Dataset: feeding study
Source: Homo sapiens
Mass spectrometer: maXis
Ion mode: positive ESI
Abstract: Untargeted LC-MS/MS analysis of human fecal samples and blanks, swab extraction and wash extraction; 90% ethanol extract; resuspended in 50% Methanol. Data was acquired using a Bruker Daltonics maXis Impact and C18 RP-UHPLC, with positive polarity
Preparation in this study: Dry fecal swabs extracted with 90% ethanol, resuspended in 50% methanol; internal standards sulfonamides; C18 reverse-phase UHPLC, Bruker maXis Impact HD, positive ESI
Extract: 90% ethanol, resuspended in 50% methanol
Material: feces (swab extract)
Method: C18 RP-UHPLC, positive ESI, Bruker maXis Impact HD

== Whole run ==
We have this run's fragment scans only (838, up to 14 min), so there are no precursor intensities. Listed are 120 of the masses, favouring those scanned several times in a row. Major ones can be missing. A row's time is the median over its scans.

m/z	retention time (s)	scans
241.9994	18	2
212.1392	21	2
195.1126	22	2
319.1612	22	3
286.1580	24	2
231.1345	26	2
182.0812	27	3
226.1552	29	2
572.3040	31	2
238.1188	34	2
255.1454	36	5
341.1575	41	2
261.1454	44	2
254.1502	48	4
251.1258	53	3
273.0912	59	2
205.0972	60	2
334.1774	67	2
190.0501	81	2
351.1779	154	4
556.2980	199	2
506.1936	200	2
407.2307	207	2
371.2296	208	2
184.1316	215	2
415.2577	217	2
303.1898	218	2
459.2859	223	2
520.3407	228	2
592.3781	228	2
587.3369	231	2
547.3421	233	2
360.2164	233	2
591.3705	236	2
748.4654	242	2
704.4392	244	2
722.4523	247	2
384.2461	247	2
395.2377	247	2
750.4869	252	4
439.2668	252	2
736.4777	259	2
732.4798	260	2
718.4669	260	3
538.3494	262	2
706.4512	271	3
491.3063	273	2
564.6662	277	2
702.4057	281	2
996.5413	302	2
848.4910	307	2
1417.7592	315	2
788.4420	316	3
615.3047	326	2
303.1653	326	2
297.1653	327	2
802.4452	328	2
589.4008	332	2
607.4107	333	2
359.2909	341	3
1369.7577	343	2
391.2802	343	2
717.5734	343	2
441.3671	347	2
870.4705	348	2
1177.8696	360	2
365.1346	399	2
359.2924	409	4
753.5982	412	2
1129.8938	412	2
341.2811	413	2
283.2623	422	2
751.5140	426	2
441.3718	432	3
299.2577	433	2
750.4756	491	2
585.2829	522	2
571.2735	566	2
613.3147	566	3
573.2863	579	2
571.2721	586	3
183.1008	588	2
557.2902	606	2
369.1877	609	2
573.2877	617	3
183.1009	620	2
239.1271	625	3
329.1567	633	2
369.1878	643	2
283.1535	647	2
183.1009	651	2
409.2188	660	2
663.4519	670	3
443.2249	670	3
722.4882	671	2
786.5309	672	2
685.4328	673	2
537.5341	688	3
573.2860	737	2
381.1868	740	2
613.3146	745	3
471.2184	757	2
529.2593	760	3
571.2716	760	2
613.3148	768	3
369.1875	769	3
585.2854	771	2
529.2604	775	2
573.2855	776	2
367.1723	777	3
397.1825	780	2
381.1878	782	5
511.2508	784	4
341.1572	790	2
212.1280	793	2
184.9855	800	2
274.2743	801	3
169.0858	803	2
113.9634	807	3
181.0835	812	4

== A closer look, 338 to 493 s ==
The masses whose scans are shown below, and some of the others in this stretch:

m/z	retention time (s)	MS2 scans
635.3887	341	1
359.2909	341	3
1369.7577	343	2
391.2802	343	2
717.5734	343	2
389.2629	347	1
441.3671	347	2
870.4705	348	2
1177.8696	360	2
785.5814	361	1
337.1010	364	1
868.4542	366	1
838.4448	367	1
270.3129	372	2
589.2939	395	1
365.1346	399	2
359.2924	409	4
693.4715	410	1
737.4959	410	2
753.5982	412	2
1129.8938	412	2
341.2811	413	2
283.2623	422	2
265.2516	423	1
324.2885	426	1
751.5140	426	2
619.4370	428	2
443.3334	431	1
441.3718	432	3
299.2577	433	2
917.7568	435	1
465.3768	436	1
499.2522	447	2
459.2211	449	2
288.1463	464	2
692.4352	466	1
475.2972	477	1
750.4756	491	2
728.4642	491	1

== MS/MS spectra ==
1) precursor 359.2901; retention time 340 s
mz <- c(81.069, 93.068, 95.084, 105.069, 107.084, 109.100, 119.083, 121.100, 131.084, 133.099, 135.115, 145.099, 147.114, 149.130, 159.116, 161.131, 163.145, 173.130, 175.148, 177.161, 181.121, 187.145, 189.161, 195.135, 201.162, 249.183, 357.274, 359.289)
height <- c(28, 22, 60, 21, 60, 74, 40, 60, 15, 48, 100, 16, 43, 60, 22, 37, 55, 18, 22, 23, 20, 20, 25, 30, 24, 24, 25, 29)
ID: Tentative composition C24H39O2+. This ion alone may not settle the call.
Peak formulas, by exact mass: 81.069 C6H9+; 93.068 C7H9+; 95.084 C7H11+; 105.069 C8H9+; 107.084 C8H11+; 109.100 C8H13+; 121.100 C9H13+; 131.084 C10H11+; 133.099 C10H13+; 135.115 C10H15+; 145.099 C11H13+; 147.114 C11H15+; 159.116 C12H15+; 161.131 C12H17+; 173.130 C13H17+; 175.148 C13H19+; 177.161 C13H21+; 181.121 C11H17O2+; 189.161 C14H21+; 195.135 C12H19O2+; 201.162 C15H21+; 249.183 C16H25O2+; 359.289 C24H39O2+ (precursor)

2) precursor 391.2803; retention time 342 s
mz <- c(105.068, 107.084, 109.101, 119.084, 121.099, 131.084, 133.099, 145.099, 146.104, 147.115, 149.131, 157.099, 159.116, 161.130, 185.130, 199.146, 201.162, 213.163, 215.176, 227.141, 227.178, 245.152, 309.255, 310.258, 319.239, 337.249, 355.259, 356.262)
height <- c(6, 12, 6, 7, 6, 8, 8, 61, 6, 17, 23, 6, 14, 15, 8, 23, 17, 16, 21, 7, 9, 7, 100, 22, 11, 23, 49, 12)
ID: [M+H]+ of C24H38O4; best candidate, uncertain: 12-Ketolithocholic acid, CC(CCC(=O)O)C1CCC2C3CCC4CC(O)CCC4(C)C3CC(=O)C12C. Likely class: Steroids and steroid derivatives.
Structure candidates for C24H38O4 [M+H]+, most likely first: 12-Ketolithocholic acid, CC(CCC(=O)O)C1CCC2C3CCC4CC(O)CCC4(C)C3CC(=O)C12C (0.56); CC(CC(O)C(=O)O)C1CCC2C3CCC4CCCCC4(C)C3CC(=O)C12C (0.05); 7beta-Hydroxy-12-oxo-5beta-cholan-24-oic Acid, CC(CCC(=O)O)C1CCC2C3C(O)CC4CCCCC4(C)C3CC(=O)C12C (0.04); other (0.35)
Peak formulas, by exact mass: 105.068 C8H9+; 107.084 C8H11+; 109.101 C8H13+; 119.084 C9H11+; 121.099 C9H13+; 131.084 C10H11+; 133.099 C10H13+; 145.099 C11H13+; 147.115 C11H15+; 149.131 C11H17+; 157.099 C12H13+; 159.116 C12H15+; 161.130 C12H17+; 185.130 C14H17+; 199.146 C15H19+; 201.162 C15H21+; 213.163 C16H21+; 215.176 C16H23+; 227.178 C17H23+; 245.152 C16H21O2+; 309.255 C23H33+; 319.239 C24H31+; 337.249 C24H33O+; 355.259 C24H35O2+

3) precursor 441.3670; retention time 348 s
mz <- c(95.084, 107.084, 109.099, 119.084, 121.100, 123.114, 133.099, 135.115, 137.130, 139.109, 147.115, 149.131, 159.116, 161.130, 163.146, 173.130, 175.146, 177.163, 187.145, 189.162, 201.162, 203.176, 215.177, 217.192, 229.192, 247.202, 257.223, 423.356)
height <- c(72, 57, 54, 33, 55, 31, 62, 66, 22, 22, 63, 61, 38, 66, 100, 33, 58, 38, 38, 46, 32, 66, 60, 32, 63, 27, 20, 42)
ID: Ion formula C30H49O2+; adduct and structure open. Likely class: Prenol lipids.
Peak formulas, by exact mass: 95.084 C7H11+; 107.084 C8H11+; 109.099 C8H13+; 119.084 C9H11+; 121.100 C9H13+; 133.099 C10H13+; 135.115 C10H15+; 139.109 C9H15O+; 147.115 C11H15+; 149.131 C11H17+; 159.116 C12H15+; 163.146 C12H19+; 173.130 C13H17+; 175.146 C13H19+; 177.163 C13H21+; 189.162 C14H21+; 201.162 C15H21+; 203.176 C15H23+; 215.177 C16H23+; 217.192 C16H25+; 229.192 C17H25+; 247.202 C17H27O+; 257.223 C19H29+; 423.356 C30H47O+

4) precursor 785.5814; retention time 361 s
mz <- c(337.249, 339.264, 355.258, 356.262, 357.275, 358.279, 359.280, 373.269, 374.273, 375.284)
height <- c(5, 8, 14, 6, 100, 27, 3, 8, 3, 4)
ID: Ion formula C48H81O8+; adduct and structure open. Likely class: Steroids and steroid derivatives.
Peak formulas, by exact mass: 337.249 C24H33O+; 339.264 C24H35O+; 355.258 C24H35O2+; 357.275 C24H37O2+; 373.269 C24H37O3+; 375.284 C24H39O3+

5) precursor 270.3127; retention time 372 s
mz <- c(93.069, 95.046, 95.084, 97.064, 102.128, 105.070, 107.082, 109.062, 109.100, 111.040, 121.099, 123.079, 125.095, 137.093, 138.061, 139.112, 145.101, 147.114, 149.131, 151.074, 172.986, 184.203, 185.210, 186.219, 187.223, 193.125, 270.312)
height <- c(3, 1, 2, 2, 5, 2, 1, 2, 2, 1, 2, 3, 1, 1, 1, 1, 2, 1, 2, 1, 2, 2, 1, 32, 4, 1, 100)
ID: Tentative composition C18H40N+. This scan alone may not settle the call.
Peak formulas, by exact mass: 102.128 C6H16N+; 184.203 C12H26N+; 186.219 C12H28N+; 270.312 C18H40N+ (precursor)

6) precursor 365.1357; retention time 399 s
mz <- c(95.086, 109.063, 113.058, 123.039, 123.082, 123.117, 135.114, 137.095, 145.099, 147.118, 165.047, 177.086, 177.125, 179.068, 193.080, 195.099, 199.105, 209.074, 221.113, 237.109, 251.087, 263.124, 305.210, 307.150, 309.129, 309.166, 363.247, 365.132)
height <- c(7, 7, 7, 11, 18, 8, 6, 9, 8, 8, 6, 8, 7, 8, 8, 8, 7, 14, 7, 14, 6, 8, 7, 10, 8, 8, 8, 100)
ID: Ion formula C20H22NaO5+; adduct and structure open. This ion alone may not settle the call.

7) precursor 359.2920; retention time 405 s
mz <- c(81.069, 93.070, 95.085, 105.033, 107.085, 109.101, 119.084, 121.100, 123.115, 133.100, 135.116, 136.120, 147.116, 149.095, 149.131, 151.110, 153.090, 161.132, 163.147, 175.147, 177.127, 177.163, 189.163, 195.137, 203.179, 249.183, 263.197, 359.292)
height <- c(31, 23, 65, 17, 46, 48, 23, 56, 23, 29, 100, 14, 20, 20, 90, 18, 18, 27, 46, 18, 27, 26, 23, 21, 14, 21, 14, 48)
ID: [M+H-H2O]+ of Lithocholic acid (C24H40O3); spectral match. CC(CCC(=O)O)C1CCC2C3CCC4CC(O)CCC4(C)C3CCC12C.
Peak formulas, by exact mass: 95.085 C7H11+; 107.085 C8H11+; 109.101 C8H13+; 119.084 C9H11+; 121.100 C9H13+; 123.115 C9H15+; 133.100 C10H13+; 135.116 C10H15+; 147.116 C11H15+; 149.095 C10H13O+; 149.131 C11H17+; 151.110 C10H15O+; 153.090 C9H13O2+; 161.132 C12H17+; 163.147 C12H19+; 175.147 C13H19+; 177.127 C12H17O+; 177.163 C13H21+; 189.163 C14H21+; 195.137 C12H19O2+; 203.179 C15H23+; 249.183 C16H25O2+; 263.197 C17H27O2+; 359.292 C24H39O2+ (precursor)

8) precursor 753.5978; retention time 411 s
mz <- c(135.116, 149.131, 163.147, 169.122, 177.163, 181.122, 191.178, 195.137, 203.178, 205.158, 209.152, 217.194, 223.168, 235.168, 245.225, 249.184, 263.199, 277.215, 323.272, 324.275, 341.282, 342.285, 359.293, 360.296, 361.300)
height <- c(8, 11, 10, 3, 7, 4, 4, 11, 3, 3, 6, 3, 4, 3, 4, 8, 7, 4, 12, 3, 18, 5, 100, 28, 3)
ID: Elutes with scan 7, and the two masses fit one molecule, C24H40O3, as [M+H-H2O]+ there and [2M+H]+ here. That would make the ion C48H81O6+.
Peak formulas, by exact mass: 135.116 C10H15+; 149.131 C11H17+; 163.147 C12H19+; 177.163 C13H21+; 181.122 C11H17O2+; 191.178 C14H23+; 195.137 C12H19O2+; 209.152 C13H21O2+; 245.225 C18H29+; 249.184 C16H25O2+; 263.199 C17H27O2+; 323.272 C24H35+; 341.282 C24H37O+; 359.293 C24H39O2+

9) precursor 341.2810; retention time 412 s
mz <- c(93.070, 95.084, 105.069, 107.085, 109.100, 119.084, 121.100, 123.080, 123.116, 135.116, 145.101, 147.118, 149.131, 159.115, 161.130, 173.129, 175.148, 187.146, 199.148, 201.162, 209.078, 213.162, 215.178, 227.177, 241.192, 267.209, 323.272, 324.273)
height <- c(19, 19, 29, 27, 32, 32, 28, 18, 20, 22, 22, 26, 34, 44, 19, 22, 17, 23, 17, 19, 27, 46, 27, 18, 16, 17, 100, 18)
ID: Elutes with scan 7, and together they fit one molecule, C24H40O3, as [M+H-H2O]+ there and [M+H-2H2O]+ here. So this ion is probably C24H37O+.
Peak formulas, by exact mass: 93.070 C7H9+; 95.084 C7H11+; 105.069 C8H9+; 107.085 C8H11+; 109.100 C8H13+; 119.084 C9H11+; 121.100 C9H13+; 123.116 C9H15+; 135.116 C10H15+; 145.101 C11H13+; 147.118 C11H15+; 149.131 C11H17+; 159.115 C12H15+; 161.130 C12H17+; 175.148 C13H19+; 187.146 C14H19+; 199.148 C15H19+; 201.162 C15H21+; 213.162 C16H21+; 215.178 C16H23+; 227.177 C17H23+; 241.192 C18H25+; 267.209 C20H27+; 323.272 C24H35+

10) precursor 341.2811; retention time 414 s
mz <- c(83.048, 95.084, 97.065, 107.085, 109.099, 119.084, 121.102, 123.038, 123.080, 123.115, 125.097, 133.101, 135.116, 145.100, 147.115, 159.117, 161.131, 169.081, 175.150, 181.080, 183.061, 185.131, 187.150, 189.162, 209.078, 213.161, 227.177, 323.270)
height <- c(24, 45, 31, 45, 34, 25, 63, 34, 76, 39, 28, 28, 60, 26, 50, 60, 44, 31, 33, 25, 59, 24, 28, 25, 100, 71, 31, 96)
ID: Comes out with scan 7, and together they fit one molecule, C24H40O3, as [M+H-H2O]+ there and [M+H-2H2O]+ here. The ion is then C24H37O+.
Peak formulas, by exact mass: 83.048 C5H7O+; 95.084 C7H11+; 97.065 C6H9O+; 107.085 C8H11+; 119.084 C9H11+; 121.102 C9H13+; 123.115 C9H15+; 125.097 C8H13O+; 133.101 C10H13+; 135.116 C10H15+; 145.100 C11H13+; 147.115 C11H15+; 159.117 C12H15+; 161.131 C12H17+; 185.131 C14H17+; 189.162 C14H21+; 213.161 C16H21+; 227.177 C17H23+; 323.270 C24H35+

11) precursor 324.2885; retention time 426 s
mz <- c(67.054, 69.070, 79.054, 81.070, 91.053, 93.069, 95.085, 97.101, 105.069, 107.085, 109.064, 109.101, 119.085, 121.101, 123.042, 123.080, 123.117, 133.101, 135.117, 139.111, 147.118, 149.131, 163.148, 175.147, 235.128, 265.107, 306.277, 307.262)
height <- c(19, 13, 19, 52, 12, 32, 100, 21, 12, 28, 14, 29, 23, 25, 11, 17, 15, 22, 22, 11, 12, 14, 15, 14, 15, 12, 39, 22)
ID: Ion formula C20H38NO2+; adduct and structure open.
Peak formulas, by exact mass: 67.054 C5H7+; 69.070 C5H9+; 79.054 C6H7+; 81.070 C6H9+; 91.053 C7H7+; 93.069 C7H9+; 95.085 C7H11+; 97.101 C7H13+; 105.069 C8H9+; 107.085 C8H11+; 109.064 C7H9O+; 109.101 C8H13+; 119.085 C9H11+; 121.101 C9H13+; 123.042 C7H7O2+; 123.117 C9H15+; 133.101 C10H13+; 135.117 C10H15+; 139.111 C9H15O+; 149.131 C11H17+; 163.148 C12H19+; 175.147 C13H19+; 306.277 C20H36NO+; 307.262 C20H35O2+

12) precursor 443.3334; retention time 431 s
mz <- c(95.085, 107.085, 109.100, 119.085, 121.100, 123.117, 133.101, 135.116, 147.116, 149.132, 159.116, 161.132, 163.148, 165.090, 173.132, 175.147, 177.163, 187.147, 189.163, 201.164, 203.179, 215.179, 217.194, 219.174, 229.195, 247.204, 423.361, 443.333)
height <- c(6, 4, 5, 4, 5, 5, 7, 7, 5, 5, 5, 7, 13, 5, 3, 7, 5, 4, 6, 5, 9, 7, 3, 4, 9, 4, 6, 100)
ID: Tentative composition C23H48NaO6+. This ion alone may not settle the call.
Peak formulas, by exact mass: 95.085 C7H11+; 107.085 C8H11+; 109.100 C8H13+; 119.085 C9H11+; 121.100 C9H13+; 123.117 C9H15+; 133.101 C10H13+; 135.116 C10H15+; 147.116 C11H15+; 149.132 C11H17+; 159.116 C12H15+; 161.132 C12H17+; 163.148 C12H19+; 165.090 C10H13O2+; 173.132 C13H17+; 175.147 C13H19+; 177.163 C13H21+; 189.163 C14H21+; 201.164 C15H21+; 203.179 C15H23+; 215.179 C16H23+; 219.174 C15H23O+; 229.195 C17H25+; 443.333 C23H48NaO6+ (precursor)

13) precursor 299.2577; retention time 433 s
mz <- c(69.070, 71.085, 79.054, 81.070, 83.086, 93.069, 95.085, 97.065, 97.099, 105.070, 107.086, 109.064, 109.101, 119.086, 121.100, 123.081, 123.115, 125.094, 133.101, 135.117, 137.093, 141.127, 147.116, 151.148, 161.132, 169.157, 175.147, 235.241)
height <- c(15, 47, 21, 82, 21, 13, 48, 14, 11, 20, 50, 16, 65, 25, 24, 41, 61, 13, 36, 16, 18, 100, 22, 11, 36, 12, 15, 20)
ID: Ion formula C18H35O3+; adduct and structure open. Likely class: Fatty Acyls.
Peak formulas, by exact mass: 69.070 C5H9+; 71.085 C5H11+; 79.054 C6H7+; 81.070 C6H9+; 83.086 C6H11+; 93.069 C7H9+; 95.085 C7H11+; 97.065 C6H9O+; 97.099 C7H13+; 105.070 C8H9+; 107.086 C8H11+; 109.064 C7H9O+; 109.101 C8H13+; 119.086 C9H11+; 121.100 C9H13+; 123.115 C9H15+; 125.094 C8H13O+; 133.101 C10H13+; 135.117 C10H15+; 141.127 C9H17O+; 147.116 C11H15+; 151.148 C11H19+; 161.132 C12H17+; 169.157 C11H21O+; 235.241 C17H31+

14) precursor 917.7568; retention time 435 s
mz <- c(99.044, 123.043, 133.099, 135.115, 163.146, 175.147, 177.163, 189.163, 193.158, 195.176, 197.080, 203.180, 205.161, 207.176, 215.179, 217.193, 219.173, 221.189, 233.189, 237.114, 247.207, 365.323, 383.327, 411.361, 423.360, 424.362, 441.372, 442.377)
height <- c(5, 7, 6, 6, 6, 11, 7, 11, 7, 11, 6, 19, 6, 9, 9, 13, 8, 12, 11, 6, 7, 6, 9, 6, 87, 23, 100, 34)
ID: Ion formula C60H101O6+; adduct and structure open.
Peak formulas, by exact mass: 99.044 C5H7O2+; 123.043 C7H7O2+; 133.099 C10H13+; 135.115 C10H15+; 163.146 C12H19+; 175.147 C13H19+; 177.163 C13H21+; 189.163 C14H21+; 193.158 C13H21O+; 195.176 C13H23O+; 197.080 C10H13O4+; 203.180 C15H23+; 215.179 C16H23+; 217.193 C16H25+; 219.173 C15H23O+; 221.189 C15H25O+; 233.189 C16H25O+; 237.114 C13H17O4+; 247.207 C17H27O+; 365.323 C27H41+; 383.327 C27H43O+; 411.361 C29H47O+; 423.360 C30H47O+; 441.372 C30H49O2+

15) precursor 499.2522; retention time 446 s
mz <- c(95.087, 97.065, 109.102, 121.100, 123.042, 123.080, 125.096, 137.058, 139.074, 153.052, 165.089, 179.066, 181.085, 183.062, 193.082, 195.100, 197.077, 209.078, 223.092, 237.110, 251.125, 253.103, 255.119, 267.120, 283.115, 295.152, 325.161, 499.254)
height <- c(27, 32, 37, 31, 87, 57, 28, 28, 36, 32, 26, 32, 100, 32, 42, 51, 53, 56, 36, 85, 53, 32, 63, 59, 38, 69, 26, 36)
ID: By mass alone: 109.102 C8H13+, 95.087 C7H11+.

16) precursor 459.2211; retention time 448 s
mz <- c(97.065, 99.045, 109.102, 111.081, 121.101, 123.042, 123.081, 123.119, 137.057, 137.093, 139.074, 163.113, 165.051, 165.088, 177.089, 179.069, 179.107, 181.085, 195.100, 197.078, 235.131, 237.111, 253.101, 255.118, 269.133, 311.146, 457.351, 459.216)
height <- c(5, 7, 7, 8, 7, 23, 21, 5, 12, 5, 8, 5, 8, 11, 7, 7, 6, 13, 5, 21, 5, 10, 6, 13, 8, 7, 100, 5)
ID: By mass alone: 109.102 C8H13+, 99.045 C5H7O2+.

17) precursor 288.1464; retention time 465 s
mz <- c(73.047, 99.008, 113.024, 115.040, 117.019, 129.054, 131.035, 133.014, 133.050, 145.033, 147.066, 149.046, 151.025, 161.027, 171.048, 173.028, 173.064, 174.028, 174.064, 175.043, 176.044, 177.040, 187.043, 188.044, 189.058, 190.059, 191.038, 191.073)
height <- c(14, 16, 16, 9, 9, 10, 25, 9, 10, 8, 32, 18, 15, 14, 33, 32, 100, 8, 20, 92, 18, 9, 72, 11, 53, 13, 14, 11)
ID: By mass alone: 113.024 C5H5O3+, 99.008 C4H3O3+.

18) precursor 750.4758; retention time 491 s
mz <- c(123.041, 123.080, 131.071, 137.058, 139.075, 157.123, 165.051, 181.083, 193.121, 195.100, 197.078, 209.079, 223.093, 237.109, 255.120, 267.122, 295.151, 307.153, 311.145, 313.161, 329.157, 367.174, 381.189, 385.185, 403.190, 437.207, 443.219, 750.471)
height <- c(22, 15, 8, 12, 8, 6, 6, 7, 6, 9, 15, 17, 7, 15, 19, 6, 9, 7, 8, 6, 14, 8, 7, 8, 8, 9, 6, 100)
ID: By mass alone: 157.123 C9H17O2+.

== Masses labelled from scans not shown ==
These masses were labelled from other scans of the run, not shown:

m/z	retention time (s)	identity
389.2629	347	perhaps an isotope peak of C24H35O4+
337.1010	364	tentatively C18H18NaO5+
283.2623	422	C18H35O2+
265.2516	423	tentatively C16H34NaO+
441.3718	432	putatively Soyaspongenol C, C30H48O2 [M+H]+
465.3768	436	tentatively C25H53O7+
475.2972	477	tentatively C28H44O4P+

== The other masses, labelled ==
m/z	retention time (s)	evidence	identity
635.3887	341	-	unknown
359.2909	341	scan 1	tentatively C24H39O2+
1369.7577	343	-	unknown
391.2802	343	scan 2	tentatively 12-Ketolithocholic acid, C24H38O4 [M+H]+
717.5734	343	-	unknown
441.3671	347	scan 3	C30H49O2+
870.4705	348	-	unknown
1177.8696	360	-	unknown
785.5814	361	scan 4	C48H81O8+
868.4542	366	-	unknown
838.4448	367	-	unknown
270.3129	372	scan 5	tentatively C18H40N+
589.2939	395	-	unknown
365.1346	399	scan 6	probably C20H22NaO5+
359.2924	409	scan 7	putatively Lithocholic acid, C24H40O3 [M+H-H2O]+
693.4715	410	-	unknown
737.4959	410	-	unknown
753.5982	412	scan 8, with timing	probably [2M+H]+ of the molecule that gives 359.2924 (putatively Lithocholic acid)
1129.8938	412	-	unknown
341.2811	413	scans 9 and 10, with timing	probably [M+H-2H2O]+ of the molecule that gives 359.2924 (putatively Lithocholic acid)
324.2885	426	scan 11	C20H38NO2+
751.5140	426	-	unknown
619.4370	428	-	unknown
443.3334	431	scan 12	tentatively C23H48NaO6+
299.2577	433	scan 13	C18H35O3+
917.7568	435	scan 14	C60H101O6+
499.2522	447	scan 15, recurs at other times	unknown (perhaps background, or a peak's tail)
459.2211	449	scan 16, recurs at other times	unknown (perhaps background, or a peak's tail)
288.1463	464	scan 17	unknown
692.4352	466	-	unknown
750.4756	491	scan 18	unknown
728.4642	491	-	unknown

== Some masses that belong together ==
- At 409 s, 3 masses probably come from one molecule, putatively Lithocholic acid (C24H40O3): 359.2924 [M+H-H2O]+, 341.2811 [M+H-2H2O]+ and 753.5982 [2M+H]+.